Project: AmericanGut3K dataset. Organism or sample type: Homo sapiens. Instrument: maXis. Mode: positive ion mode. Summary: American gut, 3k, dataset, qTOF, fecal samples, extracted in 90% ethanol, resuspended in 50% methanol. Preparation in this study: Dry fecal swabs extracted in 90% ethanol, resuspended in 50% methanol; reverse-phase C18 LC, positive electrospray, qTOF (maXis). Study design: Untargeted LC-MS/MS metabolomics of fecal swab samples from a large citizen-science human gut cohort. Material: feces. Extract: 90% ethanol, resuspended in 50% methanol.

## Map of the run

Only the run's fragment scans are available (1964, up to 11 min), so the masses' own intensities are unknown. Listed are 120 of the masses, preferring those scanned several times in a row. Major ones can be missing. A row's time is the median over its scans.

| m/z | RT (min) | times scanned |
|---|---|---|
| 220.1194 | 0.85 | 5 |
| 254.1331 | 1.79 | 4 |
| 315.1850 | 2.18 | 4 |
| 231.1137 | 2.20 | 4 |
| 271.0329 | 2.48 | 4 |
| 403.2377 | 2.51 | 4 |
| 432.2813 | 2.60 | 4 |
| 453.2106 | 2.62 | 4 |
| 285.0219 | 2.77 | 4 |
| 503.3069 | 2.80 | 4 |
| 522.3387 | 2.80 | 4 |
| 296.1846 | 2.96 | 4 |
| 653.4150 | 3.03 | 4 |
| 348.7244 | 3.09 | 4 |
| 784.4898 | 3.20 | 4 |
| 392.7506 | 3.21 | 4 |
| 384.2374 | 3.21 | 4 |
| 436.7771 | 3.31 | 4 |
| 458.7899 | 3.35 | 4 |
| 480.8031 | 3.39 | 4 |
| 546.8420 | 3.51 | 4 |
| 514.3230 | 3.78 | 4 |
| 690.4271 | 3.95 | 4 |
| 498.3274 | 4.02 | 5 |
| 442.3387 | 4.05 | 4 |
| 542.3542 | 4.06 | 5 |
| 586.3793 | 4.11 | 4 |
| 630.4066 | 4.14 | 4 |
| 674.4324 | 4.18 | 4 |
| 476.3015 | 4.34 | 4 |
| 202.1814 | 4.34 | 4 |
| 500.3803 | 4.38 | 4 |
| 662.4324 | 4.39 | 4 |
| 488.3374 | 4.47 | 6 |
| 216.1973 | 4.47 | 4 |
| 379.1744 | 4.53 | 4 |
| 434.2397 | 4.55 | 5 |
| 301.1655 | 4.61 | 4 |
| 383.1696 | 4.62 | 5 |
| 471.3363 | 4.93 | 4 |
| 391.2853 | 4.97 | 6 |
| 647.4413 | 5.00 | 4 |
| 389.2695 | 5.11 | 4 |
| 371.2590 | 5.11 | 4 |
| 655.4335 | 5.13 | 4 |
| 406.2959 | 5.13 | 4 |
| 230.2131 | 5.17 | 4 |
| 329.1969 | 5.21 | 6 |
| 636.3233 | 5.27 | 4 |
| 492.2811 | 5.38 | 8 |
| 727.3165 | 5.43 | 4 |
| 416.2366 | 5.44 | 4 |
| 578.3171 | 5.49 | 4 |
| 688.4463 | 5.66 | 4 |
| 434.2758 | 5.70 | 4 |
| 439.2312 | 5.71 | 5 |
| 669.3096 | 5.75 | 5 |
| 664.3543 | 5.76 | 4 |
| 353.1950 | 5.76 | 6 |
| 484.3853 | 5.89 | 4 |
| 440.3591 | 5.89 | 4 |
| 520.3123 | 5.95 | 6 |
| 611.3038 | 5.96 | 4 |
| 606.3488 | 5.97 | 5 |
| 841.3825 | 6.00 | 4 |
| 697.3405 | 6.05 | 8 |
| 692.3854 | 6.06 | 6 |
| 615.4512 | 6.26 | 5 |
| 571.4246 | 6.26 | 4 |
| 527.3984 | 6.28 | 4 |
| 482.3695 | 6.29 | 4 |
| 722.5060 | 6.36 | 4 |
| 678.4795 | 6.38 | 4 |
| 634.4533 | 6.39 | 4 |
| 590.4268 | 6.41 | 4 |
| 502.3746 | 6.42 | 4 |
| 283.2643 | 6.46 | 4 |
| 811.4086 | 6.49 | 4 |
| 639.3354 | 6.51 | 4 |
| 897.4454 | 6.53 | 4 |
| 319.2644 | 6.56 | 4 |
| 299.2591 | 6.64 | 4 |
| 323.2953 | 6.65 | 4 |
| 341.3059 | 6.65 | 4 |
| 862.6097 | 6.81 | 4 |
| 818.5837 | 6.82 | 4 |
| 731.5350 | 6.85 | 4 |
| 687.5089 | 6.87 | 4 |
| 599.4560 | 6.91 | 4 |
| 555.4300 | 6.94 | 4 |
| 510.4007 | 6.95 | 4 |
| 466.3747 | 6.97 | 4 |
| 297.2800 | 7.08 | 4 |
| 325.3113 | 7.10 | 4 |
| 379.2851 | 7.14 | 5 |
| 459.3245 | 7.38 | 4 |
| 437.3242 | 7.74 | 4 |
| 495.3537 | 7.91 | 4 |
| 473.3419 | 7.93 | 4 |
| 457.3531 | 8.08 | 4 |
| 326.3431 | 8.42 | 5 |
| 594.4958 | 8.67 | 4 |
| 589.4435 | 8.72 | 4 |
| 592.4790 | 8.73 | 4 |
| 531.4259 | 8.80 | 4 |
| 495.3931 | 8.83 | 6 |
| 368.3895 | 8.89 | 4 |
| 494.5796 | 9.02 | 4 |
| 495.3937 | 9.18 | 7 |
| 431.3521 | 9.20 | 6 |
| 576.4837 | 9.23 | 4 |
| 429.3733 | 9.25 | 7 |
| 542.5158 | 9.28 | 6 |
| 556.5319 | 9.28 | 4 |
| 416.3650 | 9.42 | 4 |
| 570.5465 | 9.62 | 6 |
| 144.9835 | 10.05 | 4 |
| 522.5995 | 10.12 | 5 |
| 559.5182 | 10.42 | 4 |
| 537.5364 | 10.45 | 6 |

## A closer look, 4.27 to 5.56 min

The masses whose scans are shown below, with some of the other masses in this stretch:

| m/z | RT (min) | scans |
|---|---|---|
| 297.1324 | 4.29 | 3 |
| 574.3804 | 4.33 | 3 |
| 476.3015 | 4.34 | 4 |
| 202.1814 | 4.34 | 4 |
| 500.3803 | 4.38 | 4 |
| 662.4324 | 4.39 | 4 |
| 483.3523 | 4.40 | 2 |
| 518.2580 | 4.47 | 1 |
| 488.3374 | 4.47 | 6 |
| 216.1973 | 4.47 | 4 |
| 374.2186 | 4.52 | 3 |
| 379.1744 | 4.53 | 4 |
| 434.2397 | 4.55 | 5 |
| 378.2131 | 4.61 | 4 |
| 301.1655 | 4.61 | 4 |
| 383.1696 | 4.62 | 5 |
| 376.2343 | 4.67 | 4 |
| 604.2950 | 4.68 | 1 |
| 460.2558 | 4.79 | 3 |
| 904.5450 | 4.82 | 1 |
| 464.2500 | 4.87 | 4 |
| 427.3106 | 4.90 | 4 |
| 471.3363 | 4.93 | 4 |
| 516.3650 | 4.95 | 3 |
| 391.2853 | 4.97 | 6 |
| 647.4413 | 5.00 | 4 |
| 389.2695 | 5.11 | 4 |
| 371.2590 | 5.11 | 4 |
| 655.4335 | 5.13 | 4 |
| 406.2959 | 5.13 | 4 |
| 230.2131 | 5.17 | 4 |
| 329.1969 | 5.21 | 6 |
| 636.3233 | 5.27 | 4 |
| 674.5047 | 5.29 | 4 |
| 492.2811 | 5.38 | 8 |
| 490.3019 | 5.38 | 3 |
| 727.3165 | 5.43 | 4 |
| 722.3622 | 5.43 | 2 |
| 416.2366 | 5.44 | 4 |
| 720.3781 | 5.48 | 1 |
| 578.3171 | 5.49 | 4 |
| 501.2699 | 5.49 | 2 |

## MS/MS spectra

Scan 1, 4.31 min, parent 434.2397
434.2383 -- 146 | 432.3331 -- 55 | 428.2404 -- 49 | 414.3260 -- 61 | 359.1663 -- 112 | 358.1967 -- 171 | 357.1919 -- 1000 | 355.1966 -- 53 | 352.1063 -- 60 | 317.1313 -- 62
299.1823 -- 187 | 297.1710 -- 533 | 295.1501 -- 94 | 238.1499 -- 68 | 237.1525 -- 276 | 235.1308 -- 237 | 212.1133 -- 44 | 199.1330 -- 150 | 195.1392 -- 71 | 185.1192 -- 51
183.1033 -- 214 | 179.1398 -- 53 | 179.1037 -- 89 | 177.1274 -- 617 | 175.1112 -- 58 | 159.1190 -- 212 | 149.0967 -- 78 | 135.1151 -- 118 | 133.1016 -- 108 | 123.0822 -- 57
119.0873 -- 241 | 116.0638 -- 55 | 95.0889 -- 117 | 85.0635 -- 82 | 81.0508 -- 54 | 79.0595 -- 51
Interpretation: Ion formula probably C20H36NO9+. A better scan would help confirm this. Estimated probability 0.84.
Annotated peaks:
  434.2383 precursor
  357.1919 C18H29O7+
  355.1966 C15H31O9+
  297.1710 C19H23NO2+•
  212.1133 C7H18NO6+
  199.1330 C11H19O3+
  183.1033 C13H13N+•
  177.1274 C12H17O+
  175.1112 C12H15O+
  149.0967 C10H13O+

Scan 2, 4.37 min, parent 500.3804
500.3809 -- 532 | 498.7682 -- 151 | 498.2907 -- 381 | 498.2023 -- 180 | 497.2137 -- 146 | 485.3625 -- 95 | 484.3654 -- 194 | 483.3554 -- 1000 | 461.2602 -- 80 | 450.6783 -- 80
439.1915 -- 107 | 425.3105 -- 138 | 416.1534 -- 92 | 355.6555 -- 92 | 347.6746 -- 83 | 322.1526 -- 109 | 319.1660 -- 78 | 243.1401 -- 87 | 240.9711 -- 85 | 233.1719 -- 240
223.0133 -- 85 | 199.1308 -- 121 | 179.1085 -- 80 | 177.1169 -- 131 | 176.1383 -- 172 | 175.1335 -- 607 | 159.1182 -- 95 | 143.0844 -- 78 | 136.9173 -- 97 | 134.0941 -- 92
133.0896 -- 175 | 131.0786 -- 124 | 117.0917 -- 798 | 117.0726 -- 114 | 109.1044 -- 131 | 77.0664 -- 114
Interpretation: Ion formula probably C24H54NO9+.

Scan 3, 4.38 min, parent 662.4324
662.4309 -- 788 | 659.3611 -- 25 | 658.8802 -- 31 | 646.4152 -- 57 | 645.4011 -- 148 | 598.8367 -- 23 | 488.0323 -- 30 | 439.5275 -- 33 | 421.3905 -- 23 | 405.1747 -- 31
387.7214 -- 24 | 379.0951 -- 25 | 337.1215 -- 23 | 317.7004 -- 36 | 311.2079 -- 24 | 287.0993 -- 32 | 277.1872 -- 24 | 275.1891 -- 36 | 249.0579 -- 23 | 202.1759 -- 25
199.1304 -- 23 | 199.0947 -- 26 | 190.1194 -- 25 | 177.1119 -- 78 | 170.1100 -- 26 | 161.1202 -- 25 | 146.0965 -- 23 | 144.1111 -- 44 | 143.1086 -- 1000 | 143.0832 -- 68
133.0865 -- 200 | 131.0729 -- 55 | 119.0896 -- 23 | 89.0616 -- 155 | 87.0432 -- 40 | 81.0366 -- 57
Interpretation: Ion formula C30H64NO14+; adduct and structure open. A better scan would help confirm this. Some main peaks are unassigned, so the spectrum may be mixed.

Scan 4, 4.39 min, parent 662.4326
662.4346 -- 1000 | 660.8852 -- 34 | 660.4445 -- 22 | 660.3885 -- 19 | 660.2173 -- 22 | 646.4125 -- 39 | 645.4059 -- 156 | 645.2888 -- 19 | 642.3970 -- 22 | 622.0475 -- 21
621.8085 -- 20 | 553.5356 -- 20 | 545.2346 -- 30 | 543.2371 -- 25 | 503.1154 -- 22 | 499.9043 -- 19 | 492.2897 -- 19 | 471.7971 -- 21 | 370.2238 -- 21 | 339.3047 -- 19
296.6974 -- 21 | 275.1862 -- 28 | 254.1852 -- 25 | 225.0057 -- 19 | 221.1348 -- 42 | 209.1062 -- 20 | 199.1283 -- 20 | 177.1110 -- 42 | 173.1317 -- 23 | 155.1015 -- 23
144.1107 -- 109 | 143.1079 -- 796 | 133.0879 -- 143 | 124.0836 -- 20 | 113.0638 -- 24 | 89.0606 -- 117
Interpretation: Ion formula C30H64NO14+; adduct and structure open. A better scan would help confirm this.

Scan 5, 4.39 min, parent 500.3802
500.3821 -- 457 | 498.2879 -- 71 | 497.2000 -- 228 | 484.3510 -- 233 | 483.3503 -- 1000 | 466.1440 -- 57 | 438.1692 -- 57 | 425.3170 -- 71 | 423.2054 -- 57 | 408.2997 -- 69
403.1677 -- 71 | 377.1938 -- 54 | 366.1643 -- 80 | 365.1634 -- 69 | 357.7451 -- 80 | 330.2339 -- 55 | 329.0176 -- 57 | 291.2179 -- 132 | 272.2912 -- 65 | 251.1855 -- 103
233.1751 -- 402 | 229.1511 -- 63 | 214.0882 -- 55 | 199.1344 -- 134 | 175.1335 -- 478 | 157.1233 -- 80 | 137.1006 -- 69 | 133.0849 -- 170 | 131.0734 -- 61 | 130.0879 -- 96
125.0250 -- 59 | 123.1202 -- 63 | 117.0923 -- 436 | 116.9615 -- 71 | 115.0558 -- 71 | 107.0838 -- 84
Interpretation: [M+NH4]+ of C24H50O9; probably PPG (8), CC(O)COC(C)COC(C)COC(C)COC(C)COC(C)COC(C)COC(C)CO or a near isomer. Estimated probability 0.86. Class: Organooxygen compounds. A better scan would help confirm this.
Annotated peaks:
  500.3821 precursor
  483.3503 C24H51O9+
  251.1855 C12H27O5+
  233.1751 C12H25O4+
  199.1344 C14H17N+•
  175.1335 C9H19O3+
Chance of each structure for C24H50O9 [M+NH4]+:
  PPG (8), CC(O)COC(C)COC(C)COC(C)COC(C)COC(C)COC(C)COC(C)CO 0.41
  CC(O)COC(C)COC(C)COC(C)COCC(C)OCC(C)OCC(C)OCC(C)O 0.07
  OCCCOCCCOCCCOCCCOCCCOCCCOCCCOCCCO 0.03
  other 0.49

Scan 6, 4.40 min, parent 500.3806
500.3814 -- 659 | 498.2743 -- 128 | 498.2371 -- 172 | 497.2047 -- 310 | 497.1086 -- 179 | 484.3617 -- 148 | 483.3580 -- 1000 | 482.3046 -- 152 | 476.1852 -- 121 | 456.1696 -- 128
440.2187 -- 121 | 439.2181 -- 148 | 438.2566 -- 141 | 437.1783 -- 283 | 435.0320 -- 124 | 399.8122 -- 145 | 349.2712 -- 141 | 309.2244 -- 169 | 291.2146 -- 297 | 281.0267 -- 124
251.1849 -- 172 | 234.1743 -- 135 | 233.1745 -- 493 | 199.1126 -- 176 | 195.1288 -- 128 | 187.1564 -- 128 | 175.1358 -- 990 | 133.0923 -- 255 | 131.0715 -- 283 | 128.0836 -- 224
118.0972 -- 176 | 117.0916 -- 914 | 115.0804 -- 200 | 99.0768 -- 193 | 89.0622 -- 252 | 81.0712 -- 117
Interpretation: Ion formula probably C24H54NO9+.

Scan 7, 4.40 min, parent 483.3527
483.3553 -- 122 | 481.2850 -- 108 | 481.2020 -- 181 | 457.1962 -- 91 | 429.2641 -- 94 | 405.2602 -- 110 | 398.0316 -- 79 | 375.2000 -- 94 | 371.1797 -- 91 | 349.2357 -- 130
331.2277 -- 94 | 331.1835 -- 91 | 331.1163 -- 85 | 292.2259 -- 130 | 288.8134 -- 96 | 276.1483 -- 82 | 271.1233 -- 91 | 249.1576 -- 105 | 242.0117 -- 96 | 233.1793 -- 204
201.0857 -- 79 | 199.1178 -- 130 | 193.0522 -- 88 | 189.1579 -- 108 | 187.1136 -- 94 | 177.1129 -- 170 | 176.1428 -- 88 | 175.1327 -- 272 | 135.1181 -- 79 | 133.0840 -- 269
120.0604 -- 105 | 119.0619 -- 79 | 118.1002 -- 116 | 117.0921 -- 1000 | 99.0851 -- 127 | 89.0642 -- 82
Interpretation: Comes out with scan 5, and together they fit one molecule, C24H50O9, as [M+NH4]+ there and [M+H]+ here. That would make the ion C24H51O9+.

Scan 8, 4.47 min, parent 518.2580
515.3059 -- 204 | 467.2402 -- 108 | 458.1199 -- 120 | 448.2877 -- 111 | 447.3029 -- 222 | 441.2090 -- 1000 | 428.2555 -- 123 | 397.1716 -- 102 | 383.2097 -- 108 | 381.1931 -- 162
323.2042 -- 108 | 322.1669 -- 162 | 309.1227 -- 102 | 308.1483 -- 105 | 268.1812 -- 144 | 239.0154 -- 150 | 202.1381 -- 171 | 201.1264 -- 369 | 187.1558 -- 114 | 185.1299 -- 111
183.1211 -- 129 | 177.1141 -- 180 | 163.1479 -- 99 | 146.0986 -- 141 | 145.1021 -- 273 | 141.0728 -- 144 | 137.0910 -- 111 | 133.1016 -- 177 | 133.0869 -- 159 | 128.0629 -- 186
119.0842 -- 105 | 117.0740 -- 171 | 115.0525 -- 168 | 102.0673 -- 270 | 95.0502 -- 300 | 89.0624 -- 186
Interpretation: Ion formula probably C24H40NO11+. Another ion of the same compound would help confirm this.

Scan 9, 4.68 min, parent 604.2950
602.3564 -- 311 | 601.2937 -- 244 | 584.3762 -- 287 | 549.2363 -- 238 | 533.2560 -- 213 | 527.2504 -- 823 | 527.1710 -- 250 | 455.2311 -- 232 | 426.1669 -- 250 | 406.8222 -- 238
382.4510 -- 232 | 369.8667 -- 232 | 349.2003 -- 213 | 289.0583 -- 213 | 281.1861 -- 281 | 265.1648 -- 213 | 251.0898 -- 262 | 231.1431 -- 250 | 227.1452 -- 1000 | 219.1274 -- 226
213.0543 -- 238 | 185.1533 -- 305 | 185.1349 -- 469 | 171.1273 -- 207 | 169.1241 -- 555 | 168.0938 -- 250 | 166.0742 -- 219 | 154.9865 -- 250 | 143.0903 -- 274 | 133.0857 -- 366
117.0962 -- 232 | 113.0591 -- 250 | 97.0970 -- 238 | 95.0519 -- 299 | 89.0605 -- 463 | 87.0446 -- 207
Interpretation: Ion formula probably C28H46NO13+. Another ion of the same compound would help confirm this.

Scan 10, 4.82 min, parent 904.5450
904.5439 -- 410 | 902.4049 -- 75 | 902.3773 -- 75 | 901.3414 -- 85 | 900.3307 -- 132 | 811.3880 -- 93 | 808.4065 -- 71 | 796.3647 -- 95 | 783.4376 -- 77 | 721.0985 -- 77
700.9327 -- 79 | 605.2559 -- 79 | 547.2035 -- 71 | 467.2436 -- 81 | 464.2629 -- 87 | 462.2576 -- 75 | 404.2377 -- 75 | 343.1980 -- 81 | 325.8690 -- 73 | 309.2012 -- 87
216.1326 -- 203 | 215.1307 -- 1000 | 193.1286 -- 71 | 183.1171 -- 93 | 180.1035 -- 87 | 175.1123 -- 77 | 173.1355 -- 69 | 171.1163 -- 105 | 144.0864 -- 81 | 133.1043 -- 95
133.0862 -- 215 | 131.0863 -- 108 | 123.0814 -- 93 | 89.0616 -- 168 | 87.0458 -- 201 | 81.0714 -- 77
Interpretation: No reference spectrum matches. Formula: undetermined. Small ions: 171.1163 C13H15+.

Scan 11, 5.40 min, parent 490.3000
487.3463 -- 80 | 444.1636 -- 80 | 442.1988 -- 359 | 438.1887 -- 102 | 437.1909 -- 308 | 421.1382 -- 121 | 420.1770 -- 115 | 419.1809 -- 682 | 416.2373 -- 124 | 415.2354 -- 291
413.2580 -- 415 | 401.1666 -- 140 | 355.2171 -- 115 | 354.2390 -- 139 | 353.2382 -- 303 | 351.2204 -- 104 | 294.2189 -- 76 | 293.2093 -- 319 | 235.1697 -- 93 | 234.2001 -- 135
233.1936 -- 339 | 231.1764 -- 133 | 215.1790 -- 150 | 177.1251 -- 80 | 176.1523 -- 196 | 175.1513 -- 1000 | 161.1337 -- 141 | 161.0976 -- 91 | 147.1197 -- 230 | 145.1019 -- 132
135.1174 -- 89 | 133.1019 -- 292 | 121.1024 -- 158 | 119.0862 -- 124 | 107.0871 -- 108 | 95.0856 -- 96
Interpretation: Ion formula probably C24H44NO9+. A better scan would help confirm this. Some main peaks are unassigned, so the spectrum may be mixed.

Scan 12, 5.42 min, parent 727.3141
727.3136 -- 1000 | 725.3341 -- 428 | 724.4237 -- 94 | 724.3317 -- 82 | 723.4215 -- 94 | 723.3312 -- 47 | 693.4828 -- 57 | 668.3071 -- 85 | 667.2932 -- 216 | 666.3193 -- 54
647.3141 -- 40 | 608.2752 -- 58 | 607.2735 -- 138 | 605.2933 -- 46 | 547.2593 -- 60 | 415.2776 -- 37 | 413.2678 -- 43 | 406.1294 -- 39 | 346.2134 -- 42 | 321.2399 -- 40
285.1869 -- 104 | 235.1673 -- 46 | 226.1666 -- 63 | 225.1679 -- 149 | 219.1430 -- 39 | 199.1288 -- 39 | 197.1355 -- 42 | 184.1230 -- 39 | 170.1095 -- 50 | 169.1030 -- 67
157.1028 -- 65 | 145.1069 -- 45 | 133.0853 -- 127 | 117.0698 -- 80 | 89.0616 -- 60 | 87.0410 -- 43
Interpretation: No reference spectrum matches. Formula: undetermined. Mass differences fit C2H4O2 to 667.2932. Small ions: 117.0698 C9H9+.

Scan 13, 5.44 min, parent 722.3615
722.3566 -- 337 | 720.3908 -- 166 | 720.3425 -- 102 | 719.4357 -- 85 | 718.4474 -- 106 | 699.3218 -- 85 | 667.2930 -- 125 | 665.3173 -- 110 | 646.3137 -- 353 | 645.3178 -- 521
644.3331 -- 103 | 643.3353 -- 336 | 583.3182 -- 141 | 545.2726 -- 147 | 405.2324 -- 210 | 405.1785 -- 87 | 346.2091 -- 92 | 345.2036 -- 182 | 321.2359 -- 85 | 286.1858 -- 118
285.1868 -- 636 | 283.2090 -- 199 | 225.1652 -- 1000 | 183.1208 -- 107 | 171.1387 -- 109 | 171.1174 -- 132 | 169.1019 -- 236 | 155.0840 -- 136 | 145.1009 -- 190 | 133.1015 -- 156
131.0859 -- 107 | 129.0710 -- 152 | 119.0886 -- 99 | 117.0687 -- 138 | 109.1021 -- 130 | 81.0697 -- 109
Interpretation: Ion formula probably C33H56NO16+. A better scan would help confirm this.

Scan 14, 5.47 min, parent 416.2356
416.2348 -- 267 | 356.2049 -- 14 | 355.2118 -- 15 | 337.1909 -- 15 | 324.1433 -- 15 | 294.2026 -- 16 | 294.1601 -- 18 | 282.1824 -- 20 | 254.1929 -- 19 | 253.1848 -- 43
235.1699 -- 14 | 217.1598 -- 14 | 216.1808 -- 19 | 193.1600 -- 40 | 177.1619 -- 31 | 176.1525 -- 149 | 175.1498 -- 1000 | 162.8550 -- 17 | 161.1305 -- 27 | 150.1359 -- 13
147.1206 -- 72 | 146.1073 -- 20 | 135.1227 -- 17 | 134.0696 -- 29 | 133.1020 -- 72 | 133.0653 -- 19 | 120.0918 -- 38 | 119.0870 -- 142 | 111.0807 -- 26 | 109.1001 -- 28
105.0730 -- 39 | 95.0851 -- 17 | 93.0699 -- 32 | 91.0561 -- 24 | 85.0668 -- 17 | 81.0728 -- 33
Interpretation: Ion formula probably C23H34N3O2S+. A better scan would help confirm this.

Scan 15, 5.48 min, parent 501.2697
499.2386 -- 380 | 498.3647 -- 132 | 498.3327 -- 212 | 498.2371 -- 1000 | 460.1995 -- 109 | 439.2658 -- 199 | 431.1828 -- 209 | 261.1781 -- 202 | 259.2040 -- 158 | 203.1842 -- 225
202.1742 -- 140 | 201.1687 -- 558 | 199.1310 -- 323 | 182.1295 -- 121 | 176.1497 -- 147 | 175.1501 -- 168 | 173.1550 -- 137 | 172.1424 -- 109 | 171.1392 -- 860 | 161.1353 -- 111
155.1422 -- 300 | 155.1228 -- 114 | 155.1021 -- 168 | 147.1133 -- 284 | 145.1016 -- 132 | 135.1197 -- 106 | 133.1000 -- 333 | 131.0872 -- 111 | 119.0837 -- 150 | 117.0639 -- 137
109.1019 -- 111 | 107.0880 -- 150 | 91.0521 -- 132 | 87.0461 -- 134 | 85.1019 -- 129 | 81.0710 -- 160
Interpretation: Ion formula probably C25H41O10+. A better scan would help confirm this. Some main peaks are unassigned, so the spectrum may be mixed.

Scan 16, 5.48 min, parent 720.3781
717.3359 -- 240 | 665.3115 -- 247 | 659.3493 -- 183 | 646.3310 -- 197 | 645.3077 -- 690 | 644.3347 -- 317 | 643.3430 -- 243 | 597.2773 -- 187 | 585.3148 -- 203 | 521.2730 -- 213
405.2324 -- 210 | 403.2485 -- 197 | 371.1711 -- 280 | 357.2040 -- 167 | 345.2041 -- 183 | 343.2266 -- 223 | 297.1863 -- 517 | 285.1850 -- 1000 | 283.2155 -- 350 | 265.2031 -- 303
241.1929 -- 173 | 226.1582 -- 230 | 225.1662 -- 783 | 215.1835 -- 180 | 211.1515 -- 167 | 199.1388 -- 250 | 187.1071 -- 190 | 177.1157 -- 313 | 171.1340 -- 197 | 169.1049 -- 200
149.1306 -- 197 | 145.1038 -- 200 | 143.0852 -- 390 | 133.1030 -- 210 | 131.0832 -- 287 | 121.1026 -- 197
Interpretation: Ion formula probably C34H58NO15+. Another ion of the same compound would help confirm this. Estimated probability 0.73.
Annotated peaks:
  659.3493 C32H53NO13+•
  645.3077 C31H49O14+
  644.3347 C32H52O13+•
  597.2773 C26H45O15+
  585.3148 C29H47NO11+•
  403.2485 C24H35O5+
  371.1711 C18H27O8+
  357.2040 C22H29O4+
  345.2041 C21H29O4+
  343.2266 C22H31O3+
  285.1850 C19H25O2+
  265.2031 C16H27NO2+•
  226.1582 C16H20N+
  143.0852 C11H11+

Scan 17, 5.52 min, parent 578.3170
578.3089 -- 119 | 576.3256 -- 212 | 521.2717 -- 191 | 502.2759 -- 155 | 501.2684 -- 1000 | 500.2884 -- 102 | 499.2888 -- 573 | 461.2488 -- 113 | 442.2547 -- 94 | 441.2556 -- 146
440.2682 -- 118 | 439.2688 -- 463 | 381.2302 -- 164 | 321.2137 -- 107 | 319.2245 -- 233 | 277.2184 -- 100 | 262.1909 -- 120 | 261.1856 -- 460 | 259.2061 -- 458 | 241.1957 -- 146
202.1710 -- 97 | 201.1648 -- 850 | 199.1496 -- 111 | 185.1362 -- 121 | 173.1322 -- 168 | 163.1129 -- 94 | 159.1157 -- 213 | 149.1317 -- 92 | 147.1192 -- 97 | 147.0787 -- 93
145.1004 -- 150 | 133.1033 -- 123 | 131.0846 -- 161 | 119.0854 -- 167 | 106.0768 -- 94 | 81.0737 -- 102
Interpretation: Ion formula probably C27H48NO12+. A better scan would help confirm this. Estimated probability 0.87.
Annotated peaks:
  502.2759 C25H42O10+•
  501.2684 C25H41O10+
  499.2888 C26H43O9+
  439.2688 C24H39O7+
  381.2302 C24H31NO3+•
  319.2245 C20H31O3+
  261.1856 C17H25O2+
  259.2061 C18H27O+
  241.1957 C18H25+
  173.1322 C13H17+
  159.1157 C12H15+
  149.1317 C11H17+
  145.1004 C11H13+
  131.0846 C10H11+
  119.0854 C9H11+
Chance of each structure for C27H44O12 [M+NH4]+:
  CC(C)C1CCC(COC2OC(CO)C(O)C(O)C2O)=C2CCC(COC3OC(CO)C(O)C(O)C3O)=CC21 0.06
  CC1=CC2C(=C(COC3OC(CO)C(O)C(O)C3O)CCC2C(C)COC2OC(CO)C(O)C(O)C2O)CC1 0.06
  other 0.88

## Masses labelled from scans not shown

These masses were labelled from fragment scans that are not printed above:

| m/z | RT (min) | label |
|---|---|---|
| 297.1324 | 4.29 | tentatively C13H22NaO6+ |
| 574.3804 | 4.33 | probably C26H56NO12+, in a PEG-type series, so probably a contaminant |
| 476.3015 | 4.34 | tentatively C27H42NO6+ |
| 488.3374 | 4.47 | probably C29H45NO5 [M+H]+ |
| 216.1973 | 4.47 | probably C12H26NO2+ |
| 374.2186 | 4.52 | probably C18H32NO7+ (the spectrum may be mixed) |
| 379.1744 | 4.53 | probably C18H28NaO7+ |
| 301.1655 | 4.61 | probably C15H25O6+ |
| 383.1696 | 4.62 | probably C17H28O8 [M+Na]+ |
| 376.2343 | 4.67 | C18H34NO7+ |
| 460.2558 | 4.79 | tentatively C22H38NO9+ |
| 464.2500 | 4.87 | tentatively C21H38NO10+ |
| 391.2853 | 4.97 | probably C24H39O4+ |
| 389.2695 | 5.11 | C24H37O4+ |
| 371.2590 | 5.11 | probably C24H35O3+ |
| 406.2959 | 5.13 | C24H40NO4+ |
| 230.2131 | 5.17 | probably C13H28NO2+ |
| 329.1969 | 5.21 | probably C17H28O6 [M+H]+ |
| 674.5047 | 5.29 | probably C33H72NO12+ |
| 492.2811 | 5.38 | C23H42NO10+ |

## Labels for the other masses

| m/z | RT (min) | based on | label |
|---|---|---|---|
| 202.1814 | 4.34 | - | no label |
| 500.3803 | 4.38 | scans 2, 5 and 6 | likely PPG (8) or an isomer, C24H50O9 [M+NH4]+, usually a lab contaminant |
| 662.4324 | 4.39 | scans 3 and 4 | probably C30H64NO14+ (the spectrum may be mixed), in a PEG-type series, so probably a contaminant |
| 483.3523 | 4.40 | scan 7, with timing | probably [M+H]+ of the molecule that gives 500.3803 (likely PPG (8) or an isomer), usually a lab contaminant |
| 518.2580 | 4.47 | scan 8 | tentatively C24H40NO11+ |
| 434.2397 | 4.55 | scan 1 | tentatively C20H36NO9+ |
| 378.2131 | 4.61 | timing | probably [M+NH4]+ of the molecule that gives 383.1696 (C17H28O8) |
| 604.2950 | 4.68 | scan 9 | tentatively C28H46NO13+ |
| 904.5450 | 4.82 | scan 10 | no label |
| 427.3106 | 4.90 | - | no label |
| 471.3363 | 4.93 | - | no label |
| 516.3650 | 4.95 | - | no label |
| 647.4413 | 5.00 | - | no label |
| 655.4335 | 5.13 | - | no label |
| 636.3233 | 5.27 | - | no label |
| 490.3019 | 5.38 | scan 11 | tentatively C24H44NO9+ (the spectrum may be mixed) |
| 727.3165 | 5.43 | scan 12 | no label |
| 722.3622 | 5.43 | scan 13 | tentatively C33H56NO16+ |
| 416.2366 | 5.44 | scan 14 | tentatively C23H34N3O2S+ |
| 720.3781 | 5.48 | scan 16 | tentatively C34H58NO15+ |
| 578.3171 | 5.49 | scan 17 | tentatively C27H48NO12+ |
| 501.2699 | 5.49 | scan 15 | tentatively C25H41O10+ (the spectrum may be mixed) |

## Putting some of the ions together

- At 4.38 min, 2 masses probably come from one molecule, likely PPG (8) or an isomer (C24H50O9), usually a lab contaminant: 500.3803 [M+NH4]+ and 483.3523 [M+H]+.
- At 4.62 min, 2 masses probably come from one molecule, C17H28O8: 383.1696 [M+Na]+ and 378.2131 [M+NH4]+.